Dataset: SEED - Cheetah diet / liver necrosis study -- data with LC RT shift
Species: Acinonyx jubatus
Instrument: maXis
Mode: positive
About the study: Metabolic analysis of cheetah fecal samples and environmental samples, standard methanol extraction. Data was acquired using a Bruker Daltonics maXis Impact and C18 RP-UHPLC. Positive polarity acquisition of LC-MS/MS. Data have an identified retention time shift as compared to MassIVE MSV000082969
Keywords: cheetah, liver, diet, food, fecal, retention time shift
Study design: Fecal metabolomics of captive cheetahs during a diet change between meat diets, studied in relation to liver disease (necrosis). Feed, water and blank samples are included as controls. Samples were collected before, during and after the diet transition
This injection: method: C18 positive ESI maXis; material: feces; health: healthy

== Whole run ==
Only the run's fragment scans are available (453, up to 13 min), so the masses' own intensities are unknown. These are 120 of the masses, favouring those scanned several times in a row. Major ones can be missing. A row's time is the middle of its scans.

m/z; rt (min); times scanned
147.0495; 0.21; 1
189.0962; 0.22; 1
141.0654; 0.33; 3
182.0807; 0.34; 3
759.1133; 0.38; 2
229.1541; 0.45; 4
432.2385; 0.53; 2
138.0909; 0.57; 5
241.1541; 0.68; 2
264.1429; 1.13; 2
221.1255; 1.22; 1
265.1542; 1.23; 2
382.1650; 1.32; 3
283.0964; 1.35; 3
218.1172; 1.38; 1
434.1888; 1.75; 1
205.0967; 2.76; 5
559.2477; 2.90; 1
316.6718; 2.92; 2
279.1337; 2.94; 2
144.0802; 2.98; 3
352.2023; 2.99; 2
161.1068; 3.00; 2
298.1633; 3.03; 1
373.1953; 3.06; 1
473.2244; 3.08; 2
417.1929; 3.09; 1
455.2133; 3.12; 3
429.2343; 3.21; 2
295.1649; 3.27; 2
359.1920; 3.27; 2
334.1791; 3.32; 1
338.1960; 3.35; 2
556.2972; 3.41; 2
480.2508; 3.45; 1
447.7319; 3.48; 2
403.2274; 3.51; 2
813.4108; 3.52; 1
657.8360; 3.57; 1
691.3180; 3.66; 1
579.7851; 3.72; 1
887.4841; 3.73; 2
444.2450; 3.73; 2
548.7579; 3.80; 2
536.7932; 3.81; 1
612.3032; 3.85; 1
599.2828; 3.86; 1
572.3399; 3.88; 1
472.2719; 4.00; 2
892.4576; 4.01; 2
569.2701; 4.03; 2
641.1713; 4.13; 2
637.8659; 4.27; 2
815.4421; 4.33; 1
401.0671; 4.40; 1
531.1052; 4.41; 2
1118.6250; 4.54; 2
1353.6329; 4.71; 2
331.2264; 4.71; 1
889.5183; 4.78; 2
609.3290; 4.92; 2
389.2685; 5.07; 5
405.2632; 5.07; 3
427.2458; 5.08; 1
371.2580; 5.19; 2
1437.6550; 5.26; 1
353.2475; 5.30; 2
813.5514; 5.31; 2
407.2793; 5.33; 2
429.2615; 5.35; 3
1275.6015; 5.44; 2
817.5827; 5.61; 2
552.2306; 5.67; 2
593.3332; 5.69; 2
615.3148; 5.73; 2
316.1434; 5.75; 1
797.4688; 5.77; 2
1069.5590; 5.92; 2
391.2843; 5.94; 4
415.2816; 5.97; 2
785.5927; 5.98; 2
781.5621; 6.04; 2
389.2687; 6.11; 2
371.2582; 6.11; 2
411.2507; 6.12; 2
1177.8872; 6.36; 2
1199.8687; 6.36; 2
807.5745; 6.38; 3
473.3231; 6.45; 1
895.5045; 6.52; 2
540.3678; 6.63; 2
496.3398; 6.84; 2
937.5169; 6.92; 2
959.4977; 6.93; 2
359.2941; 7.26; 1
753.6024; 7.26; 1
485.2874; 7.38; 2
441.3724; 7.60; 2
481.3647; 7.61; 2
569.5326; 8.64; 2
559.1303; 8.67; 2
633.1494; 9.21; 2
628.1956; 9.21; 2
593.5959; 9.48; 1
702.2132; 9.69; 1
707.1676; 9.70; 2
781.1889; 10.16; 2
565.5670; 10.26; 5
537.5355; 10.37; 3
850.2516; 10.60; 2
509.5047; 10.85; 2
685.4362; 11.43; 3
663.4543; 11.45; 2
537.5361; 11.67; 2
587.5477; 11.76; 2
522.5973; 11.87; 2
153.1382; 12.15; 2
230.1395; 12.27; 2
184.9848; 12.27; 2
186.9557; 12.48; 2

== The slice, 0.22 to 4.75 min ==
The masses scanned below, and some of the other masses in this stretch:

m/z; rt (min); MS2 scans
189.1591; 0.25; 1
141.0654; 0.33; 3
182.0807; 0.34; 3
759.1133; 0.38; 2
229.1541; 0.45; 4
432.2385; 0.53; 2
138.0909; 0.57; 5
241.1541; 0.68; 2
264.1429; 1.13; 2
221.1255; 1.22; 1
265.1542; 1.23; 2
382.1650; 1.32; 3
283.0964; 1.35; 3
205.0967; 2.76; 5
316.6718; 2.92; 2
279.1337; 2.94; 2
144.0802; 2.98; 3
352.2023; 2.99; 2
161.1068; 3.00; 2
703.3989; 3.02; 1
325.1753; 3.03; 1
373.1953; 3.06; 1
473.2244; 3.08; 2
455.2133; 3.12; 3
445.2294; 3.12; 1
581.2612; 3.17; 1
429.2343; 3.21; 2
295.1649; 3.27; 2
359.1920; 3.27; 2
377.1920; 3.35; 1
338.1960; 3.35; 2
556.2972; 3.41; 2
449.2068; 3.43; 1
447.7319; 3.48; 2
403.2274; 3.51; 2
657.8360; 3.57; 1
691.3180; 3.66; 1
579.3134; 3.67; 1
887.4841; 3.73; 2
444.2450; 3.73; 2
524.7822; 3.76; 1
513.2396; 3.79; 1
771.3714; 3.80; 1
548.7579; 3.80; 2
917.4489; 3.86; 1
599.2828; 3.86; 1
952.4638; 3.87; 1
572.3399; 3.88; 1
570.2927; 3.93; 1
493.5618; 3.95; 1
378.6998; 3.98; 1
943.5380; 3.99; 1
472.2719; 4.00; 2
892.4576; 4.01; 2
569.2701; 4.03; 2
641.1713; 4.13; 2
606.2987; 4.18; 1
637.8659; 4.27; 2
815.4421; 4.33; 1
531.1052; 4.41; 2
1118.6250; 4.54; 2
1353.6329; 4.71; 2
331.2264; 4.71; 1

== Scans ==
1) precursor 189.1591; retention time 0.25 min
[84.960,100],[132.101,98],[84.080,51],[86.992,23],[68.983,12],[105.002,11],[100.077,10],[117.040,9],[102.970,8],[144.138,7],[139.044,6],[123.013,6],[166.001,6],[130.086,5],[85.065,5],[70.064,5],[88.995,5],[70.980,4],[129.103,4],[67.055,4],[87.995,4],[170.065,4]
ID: The ion is C9H21N2O2+. A better scan would help confirm this. Confidence 0.98.
Peak formulas, by exact mass:
  144.138: C8H18NO+ loss of CH3NO
  132.101: C6H14NO2+ loss of C3H7N
  130.086: C6H12NO2+ loss of C3H9N
  85.065: C5H9O+
  84.080: C5H10N+
  70.064: C4H8N+
  67.055: C5H7+
Chance of each structure for C9H20N2O2 [M]+:
  0.19 Nepsilon,nepsilon,nepsilon-trimethyllysine, C[N+](C)(C)CCCCC(N)C(=O)[O-]
  0.81 other

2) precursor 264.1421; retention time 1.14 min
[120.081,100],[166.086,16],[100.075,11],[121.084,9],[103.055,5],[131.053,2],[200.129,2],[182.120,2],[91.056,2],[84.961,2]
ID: C11H22NO6+; most likely C11H21NO6 as [M+H]+. No structure assigned. Confidence 0.74. Likely class: Carboxylic acids and derivatives. A better scan would help confirm this.
Peak formulas, by exact mass:
  166.086: C9H12NO2+
  120.081: C8H10N+
  103.055: C8H7+
  100.075: C5H10NO+

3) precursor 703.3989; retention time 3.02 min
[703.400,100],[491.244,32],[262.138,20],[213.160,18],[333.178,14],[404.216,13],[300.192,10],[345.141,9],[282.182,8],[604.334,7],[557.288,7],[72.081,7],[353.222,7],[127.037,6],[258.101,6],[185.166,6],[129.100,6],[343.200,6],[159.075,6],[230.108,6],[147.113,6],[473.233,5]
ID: C30H55N8O11+; most likely C30H54N8O11 as [M+H]+. No structure assigned. Confidence 0.85. Likely class: Carboxylic acids and derivatives.
Peak formulas, by exact mass:
  703.400: C30H55N8O11+ precursor
  604.334: C28H44N8O7+•
  557.288: C19H41N8O11+
  491.244: C19H35N6O9+
  404.216: C21H30N3O5+
  353.222: C22H29N2O2+
  262.138: C10H20N3O5+
  258.101: C17H12N3+
  213.160: C11H21N2O2+
  159.075: C6H11N2O3+
  127.037: C4H5N3O2+•
  72.081: C4H10N+
Chance of each structure for C30H54N8O11 [M+H]+:
  0.08 CC(C)CC(NC(=O)C(N)C(C)C)C(=O)NC(CO)C(=O)NC(C)C(=O)NC(C)C(=O)NC(CC(=O)O)C(=O)NC(CCCCN)C(=O)O (in silico)
  0.06 CCC(C)C(NC(=O)C(N)C(C)C)C(=O)NC(CO)C(=O)NC(C)C(=O)NC(C)C(=O)NC(CC(=O)O)C(=O)NC(CCCCN)C(=O)O (in silico)
  0.86 other

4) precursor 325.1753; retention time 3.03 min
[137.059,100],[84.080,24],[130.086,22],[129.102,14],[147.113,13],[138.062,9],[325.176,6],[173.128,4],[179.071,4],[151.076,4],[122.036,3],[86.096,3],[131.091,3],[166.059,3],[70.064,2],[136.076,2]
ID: C16H25N2O5+; most likely C16H24N2O5 as [M+H]+. No structure assigned. Confidence 0.89. Likely class: Carboxylic acids and derivatives.
Peak formulas, by exact mass:
  325.176: C16H25N2O5+ precursor
  173.128: C8H17N2O2+
  147.113: C6H15N2O2+
  137.059: C8H9O2+
  130.086: C6H12NO2+
  129.102: C6H13N2O+
  84.080: C5H10N+

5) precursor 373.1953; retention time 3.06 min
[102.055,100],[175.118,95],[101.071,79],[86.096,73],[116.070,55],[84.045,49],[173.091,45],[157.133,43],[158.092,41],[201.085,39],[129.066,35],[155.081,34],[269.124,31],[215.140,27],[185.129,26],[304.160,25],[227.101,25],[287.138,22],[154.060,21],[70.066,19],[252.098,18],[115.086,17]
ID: Fragments with one fitting formula: 173.091 C7H13N2O3+, 157.133 C8H17N2O+, 129.066 C5H9N2O2+, 116.070 C5H10NO2+, 115.086 C5H11N2O+, 102.055 C4H8NO2+, 101.071 C4H9N2O+, 86.096 C5H12N+, 84.045 C4H6NO+. Commonly read as 86.096 (leucine or isoleucine immonium), 84.045 (glutamate or glutamine fragment), though other structures fit.

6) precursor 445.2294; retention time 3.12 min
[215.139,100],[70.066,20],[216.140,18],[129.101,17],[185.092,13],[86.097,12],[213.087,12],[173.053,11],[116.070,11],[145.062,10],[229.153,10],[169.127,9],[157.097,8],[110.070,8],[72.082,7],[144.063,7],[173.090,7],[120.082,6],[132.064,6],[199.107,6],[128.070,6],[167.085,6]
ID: Fragments with one fitting formula: 116.070 C5H10NO2+, 110.070 C5H8N3+, 70.066 C4H8N+. Commonly read as 70.066 (proline immonium), though other structures fit.

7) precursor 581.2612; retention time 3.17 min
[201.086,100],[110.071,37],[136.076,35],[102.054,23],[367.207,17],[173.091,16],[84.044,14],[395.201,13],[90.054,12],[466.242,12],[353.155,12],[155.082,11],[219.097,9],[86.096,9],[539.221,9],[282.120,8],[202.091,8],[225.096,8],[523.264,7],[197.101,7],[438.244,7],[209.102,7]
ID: Fragments with one fitting formula: 173.091 C7H13N2O3+, 136.076 C8H10NO+, 110.071 C5H8N3+, 102.054 C4H8NO2+, 90.054 C3H8NO2+, 86.096 C5H12N+, 84.044 C4H6NO+. Commonly read as 136.076 (tyrosine immonium), 110.071 (histidine immonium), though other structures fit.

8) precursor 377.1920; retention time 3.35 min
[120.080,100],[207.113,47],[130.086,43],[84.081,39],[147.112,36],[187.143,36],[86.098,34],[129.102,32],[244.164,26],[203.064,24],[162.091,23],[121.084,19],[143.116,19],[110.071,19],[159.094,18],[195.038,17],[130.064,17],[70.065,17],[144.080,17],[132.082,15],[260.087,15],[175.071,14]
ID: Fragments with one fitting formula: 147.112 C6H15N2O2+, 144.080 C10H10N+, 130.064 C9H8N+, 120.080 C8H10N+, 84.081 C5H10N+, 70.065 C4H8N+. Commonly read as 130.064 (indole methylene), 120.080 (phenylalanine immonium), 84.081 (lysine or pipecolate immonium), though other structures fit.

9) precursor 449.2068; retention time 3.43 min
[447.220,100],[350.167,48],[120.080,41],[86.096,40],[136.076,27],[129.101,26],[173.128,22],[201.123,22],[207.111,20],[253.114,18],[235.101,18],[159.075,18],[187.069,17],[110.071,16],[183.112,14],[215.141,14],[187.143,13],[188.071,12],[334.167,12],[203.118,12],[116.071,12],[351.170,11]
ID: C18H33N4O7S+; most likely C18H32N4O7S as [M+H]+. No structure assigned. A better scan would help confirm this. Confidence 0.87.
Peak formulas, by exact mass:
  334.167: C15H28NO5S+
  253.114: C7H17N4O6+
  235.101: C11H15N4S+
  215.141: C15H19O+
  203.118: C12H15N2O+
  201.123: C9H17N2O3+
  187.143: C9H19N2O2+
  183.112: C9H15N2O2+
  173.128: C8H17N2O2+
  136.076: C8H10NO+
  120.080: C8H10N+
  110.071: C5H8N3+
  86.096: C5H12N+

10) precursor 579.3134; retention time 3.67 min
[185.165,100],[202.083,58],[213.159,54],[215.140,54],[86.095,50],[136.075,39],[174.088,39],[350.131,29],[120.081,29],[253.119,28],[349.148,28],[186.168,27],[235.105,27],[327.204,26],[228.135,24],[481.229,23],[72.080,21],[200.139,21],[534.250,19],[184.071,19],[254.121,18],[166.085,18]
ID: Fragments with one fitting formula: 120.081 C8H10N+, 72.080 C4H10N+. Commonly read as 120.081 (phenylalanine immonium), though other structures fit.

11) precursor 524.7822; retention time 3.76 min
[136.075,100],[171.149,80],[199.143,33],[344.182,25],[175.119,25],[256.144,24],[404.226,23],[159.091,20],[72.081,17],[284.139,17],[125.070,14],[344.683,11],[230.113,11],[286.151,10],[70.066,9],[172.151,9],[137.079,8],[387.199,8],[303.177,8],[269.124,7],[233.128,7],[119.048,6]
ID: Fragments with one fitting formula: 159.091 C10H11N2+, 136.075 C8H10NO+, 72.081 C4H10N+, 70.066 C4H8N+. Commonly read as 159.091 (tryptophan immonium), 136.075 (tyrosine immonium), though other structures fit.

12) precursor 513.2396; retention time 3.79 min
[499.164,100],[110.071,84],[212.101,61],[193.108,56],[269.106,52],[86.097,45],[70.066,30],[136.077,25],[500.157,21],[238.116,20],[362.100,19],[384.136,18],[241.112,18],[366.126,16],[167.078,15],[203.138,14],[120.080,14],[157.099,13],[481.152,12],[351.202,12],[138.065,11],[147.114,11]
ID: Fragments with one fitting formula: 138.065 C6H8N3O+, 120.080 C8H10N+, 110.071 C5H8N3+, 70.066 C4H8N+. Commonly read as 110.071 (histidine immonium), 70.066 (proline immonium), though other structures fit.

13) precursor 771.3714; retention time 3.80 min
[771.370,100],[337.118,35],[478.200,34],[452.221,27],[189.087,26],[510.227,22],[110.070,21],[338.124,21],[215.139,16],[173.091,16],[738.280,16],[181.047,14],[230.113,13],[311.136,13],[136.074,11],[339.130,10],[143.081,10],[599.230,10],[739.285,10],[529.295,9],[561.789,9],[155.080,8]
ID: Fragments with one fitting formula: 143.081 C6H11N2O2+.

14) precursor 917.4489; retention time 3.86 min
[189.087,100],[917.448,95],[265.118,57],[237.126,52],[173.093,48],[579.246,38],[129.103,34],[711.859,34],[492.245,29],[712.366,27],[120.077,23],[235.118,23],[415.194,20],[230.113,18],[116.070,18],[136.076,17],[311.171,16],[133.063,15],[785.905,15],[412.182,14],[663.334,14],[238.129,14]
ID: Fragments with one fitting formula: 136.076 C8H10NO+, 129.103 C6H13N2O+, 116.070 C5H10NO2+. Commonly read as 136.076 (tyrosine immonium), though other structures fit.

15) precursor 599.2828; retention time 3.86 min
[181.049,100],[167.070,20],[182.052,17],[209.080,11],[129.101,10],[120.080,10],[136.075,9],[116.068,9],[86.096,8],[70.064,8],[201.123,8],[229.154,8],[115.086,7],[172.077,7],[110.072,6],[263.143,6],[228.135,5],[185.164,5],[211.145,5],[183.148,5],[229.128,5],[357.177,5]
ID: Fragments with one fitting formula: 120.080 C8H10N+, 115.086 C5H11N2O+, 86.096 C5H12N+.

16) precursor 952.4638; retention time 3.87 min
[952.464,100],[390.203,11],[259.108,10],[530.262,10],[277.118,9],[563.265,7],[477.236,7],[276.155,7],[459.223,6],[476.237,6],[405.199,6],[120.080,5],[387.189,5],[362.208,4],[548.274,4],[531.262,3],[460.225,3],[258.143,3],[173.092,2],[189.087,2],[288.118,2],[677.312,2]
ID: Ion formula probably C42H66N9O16+. Confidence 0.66.
Peak formulas, by exact mass:
  952.464: C42H66N9O16+ precursor
  259.108: C14H15N2O3+
  173.092: C7H13N2O3+
  120.080: C8H10N+

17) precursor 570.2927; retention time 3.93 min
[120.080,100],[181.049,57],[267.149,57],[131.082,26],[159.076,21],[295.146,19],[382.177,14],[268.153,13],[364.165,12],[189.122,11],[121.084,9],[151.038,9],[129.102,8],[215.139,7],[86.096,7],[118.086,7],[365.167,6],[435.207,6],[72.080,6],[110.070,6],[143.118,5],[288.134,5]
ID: Ion formula probably C29H40N5O7+. The call may need more than this one scan. Confidence 0.54.
Peak formulas, by exact mass:
  364.165: C21H22N3O3+
  295.146: C23H19+
  288.134: C15H18N3O3+
  267.149: C17H19N2O+
  215.139: C10H19N2O3+
  189.122: C8H17N2O3+
  181.049: C9H9O4+
  159.076: C6H11N2O3+
  151.038: C8H7O3+
  143.118: C7H15N2O+
  131.082: C5H11N2O2+
  129.102: C6H13N2O+
  120.080: C8H10N+
  118.086: C5H12NO2+
  86.096: C5H12N+
  72.080: C4H10N+

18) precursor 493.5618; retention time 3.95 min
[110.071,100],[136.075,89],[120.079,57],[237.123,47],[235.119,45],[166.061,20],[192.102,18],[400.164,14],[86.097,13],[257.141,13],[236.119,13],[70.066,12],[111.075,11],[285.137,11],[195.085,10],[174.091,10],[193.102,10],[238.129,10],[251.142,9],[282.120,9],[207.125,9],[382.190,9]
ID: Fragments with one fitting formula: 136.075 C8H10NO+, 86.097 C5H12N+, 70.066 C4H8N+. Commonly read as 136.075 (tyrosine immonium), though other structures fit.

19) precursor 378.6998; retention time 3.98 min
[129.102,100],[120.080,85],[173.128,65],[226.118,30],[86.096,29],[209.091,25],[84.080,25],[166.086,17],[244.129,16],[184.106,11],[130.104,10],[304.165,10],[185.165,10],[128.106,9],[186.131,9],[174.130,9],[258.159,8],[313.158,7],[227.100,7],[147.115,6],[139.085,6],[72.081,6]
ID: Fragments with one fitting formula: 129.102 C6H13N2O+, 120.080 C8H10N+, 86.096 C5H12N+, 84.080 C5H10N+, 72.081 C4H10N+. Commonly read as 120.080 (phenylalanine immonium), 86.096 (leucine or isoleucine immonium), 84.080 (lysine or pipecolate immonium), though other structures fit.

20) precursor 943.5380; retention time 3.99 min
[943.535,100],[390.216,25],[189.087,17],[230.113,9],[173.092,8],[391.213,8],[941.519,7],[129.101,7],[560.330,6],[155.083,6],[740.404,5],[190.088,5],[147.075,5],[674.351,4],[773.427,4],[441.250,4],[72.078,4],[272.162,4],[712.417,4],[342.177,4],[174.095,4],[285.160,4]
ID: [M+NH4]+ of C47H75NO17; a weak lead is Nystatin, CC1C=CC=CCCC=CC=CC=CC=CC(OC2OC(C)C(O)C(N)C2O)CC2OC(O)(CC(O)C(O)CCC(O)CC(O)CC(O)CC(=O)OC(C)C(C)C1O)CC(O)C2C(=O)O or something close to it. Confidence 0.58.
Peak formulas, by exact mass:
  943.535: C47H79N2O17+ precursor
  740.404: C34H62NO16+
  674.351: C33H54O14+•
  391.213: C25H29NO3+•
  285.160: C17H21N2O2+
  189.087: C7H13N2O4+
  173.092: C7H13N2O3+
  147.075: C5H11N2O3+
  129.101: C6H13N2O+
Chance of each structure for C47H75NO17 [M+NH4]+:
  0.28 Nystatin, CC1C=CC=CCCC=CC=CC=CC=CC(OC2OC(C)C(O)C(N)C2O)CC2OC(O)(CC(O)C(O)CCC(O)CC(O)CC(O)CC(=O)OC(C)C(C)C1O)CC(O)C2C(=O)O
  0.72 other

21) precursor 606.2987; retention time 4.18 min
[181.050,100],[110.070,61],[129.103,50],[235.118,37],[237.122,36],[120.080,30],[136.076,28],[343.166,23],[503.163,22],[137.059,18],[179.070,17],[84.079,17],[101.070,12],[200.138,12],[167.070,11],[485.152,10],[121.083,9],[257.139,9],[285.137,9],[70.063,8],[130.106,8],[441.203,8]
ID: Fragments with one fitting formula: 136.076 C8H10NO+, 129.103 C6H13N2O+, 120.080 C8H10N+, 110.070 C5H8N3+, 101.070 C4H9N2O+. Commonly read as 136.076 (tyrosine immonium), 120.080 (phenylalanine immonium), 110.070 (histidine immonium), though other structures fit.

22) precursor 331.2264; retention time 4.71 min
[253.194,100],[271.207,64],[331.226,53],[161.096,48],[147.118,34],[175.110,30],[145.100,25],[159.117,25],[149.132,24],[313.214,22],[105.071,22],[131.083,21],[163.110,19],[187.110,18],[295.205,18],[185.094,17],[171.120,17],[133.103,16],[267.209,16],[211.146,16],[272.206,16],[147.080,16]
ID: The ion is C21H31O3+. This ion alone may not settle the call.

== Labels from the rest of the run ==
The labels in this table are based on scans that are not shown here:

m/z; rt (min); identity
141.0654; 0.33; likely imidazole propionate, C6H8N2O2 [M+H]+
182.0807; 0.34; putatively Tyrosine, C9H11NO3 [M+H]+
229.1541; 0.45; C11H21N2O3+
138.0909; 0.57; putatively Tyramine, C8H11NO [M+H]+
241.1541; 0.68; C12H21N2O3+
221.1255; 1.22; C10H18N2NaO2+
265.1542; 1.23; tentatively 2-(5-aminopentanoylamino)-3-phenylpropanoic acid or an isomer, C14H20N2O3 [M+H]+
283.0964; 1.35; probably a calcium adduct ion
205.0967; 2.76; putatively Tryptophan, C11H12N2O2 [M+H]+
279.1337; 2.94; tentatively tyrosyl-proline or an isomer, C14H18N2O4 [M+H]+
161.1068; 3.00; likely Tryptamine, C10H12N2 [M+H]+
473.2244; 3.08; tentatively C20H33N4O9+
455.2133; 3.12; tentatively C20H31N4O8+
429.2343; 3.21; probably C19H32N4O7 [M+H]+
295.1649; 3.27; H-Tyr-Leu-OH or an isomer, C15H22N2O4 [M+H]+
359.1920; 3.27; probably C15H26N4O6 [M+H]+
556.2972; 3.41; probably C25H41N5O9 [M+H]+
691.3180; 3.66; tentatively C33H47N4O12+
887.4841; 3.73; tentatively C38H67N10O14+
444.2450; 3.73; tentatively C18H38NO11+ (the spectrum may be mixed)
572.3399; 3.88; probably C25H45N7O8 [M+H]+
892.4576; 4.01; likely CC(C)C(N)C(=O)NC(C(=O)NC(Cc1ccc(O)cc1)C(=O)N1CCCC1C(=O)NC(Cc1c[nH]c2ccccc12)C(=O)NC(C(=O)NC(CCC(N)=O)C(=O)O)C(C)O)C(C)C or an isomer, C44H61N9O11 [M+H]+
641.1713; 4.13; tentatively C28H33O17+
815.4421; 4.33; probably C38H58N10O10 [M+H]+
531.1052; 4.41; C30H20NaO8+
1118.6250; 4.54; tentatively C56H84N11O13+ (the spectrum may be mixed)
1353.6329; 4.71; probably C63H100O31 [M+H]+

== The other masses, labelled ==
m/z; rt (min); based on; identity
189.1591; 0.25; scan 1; probably C9H21N2O2+
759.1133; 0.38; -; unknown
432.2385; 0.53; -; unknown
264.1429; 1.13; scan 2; probably C11H21NO6 [M+H]+
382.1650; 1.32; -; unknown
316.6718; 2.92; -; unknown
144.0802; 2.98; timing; probably [M+H-NH3]+ of the molecule that gives 161.1068 (likely Tryptamine)
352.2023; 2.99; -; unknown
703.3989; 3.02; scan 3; probably C30H54N8O11 [M+H]+
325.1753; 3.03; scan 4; probably C16H24N2O5 [M+H]+
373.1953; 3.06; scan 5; unknown
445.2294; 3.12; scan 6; unknown
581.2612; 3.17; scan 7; unknown
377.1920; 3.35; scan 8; unknown
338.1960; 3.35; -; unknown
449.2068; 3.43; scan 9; probably C18H32N4O7S [M+H]+
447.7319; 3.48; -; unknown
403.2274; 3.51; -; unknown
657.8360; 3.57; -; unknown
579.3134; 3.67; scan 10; unknown
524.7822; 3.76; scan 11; unknown
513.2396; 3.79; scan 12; unknown
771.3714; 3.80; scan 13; unknown
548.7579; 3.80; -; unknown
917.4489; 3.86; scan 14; unknown
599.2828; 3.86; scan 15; unknown
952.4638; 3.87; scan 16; tentatively C42H66N9O16+
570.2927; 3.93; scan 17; tentatively C29H40N5O7+
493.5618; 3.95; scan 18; unknown
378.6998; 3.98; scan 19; unknown
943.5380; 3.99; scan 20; tentatively Nystatin or an isomer, C47H75NO17 [M+NH4]+
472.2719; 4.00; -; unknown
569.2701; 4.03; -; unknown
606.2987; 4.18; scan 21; unknown
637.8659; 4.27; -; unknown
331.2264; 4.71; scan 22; probably C21H31O3+

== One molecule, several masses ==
- At 3.00 min, 2 masses probably come from one molecule, likely Tryptamine (C10H12N2): 161.1068 [M+H]+ and 144.0802 [M+H-NH3]+.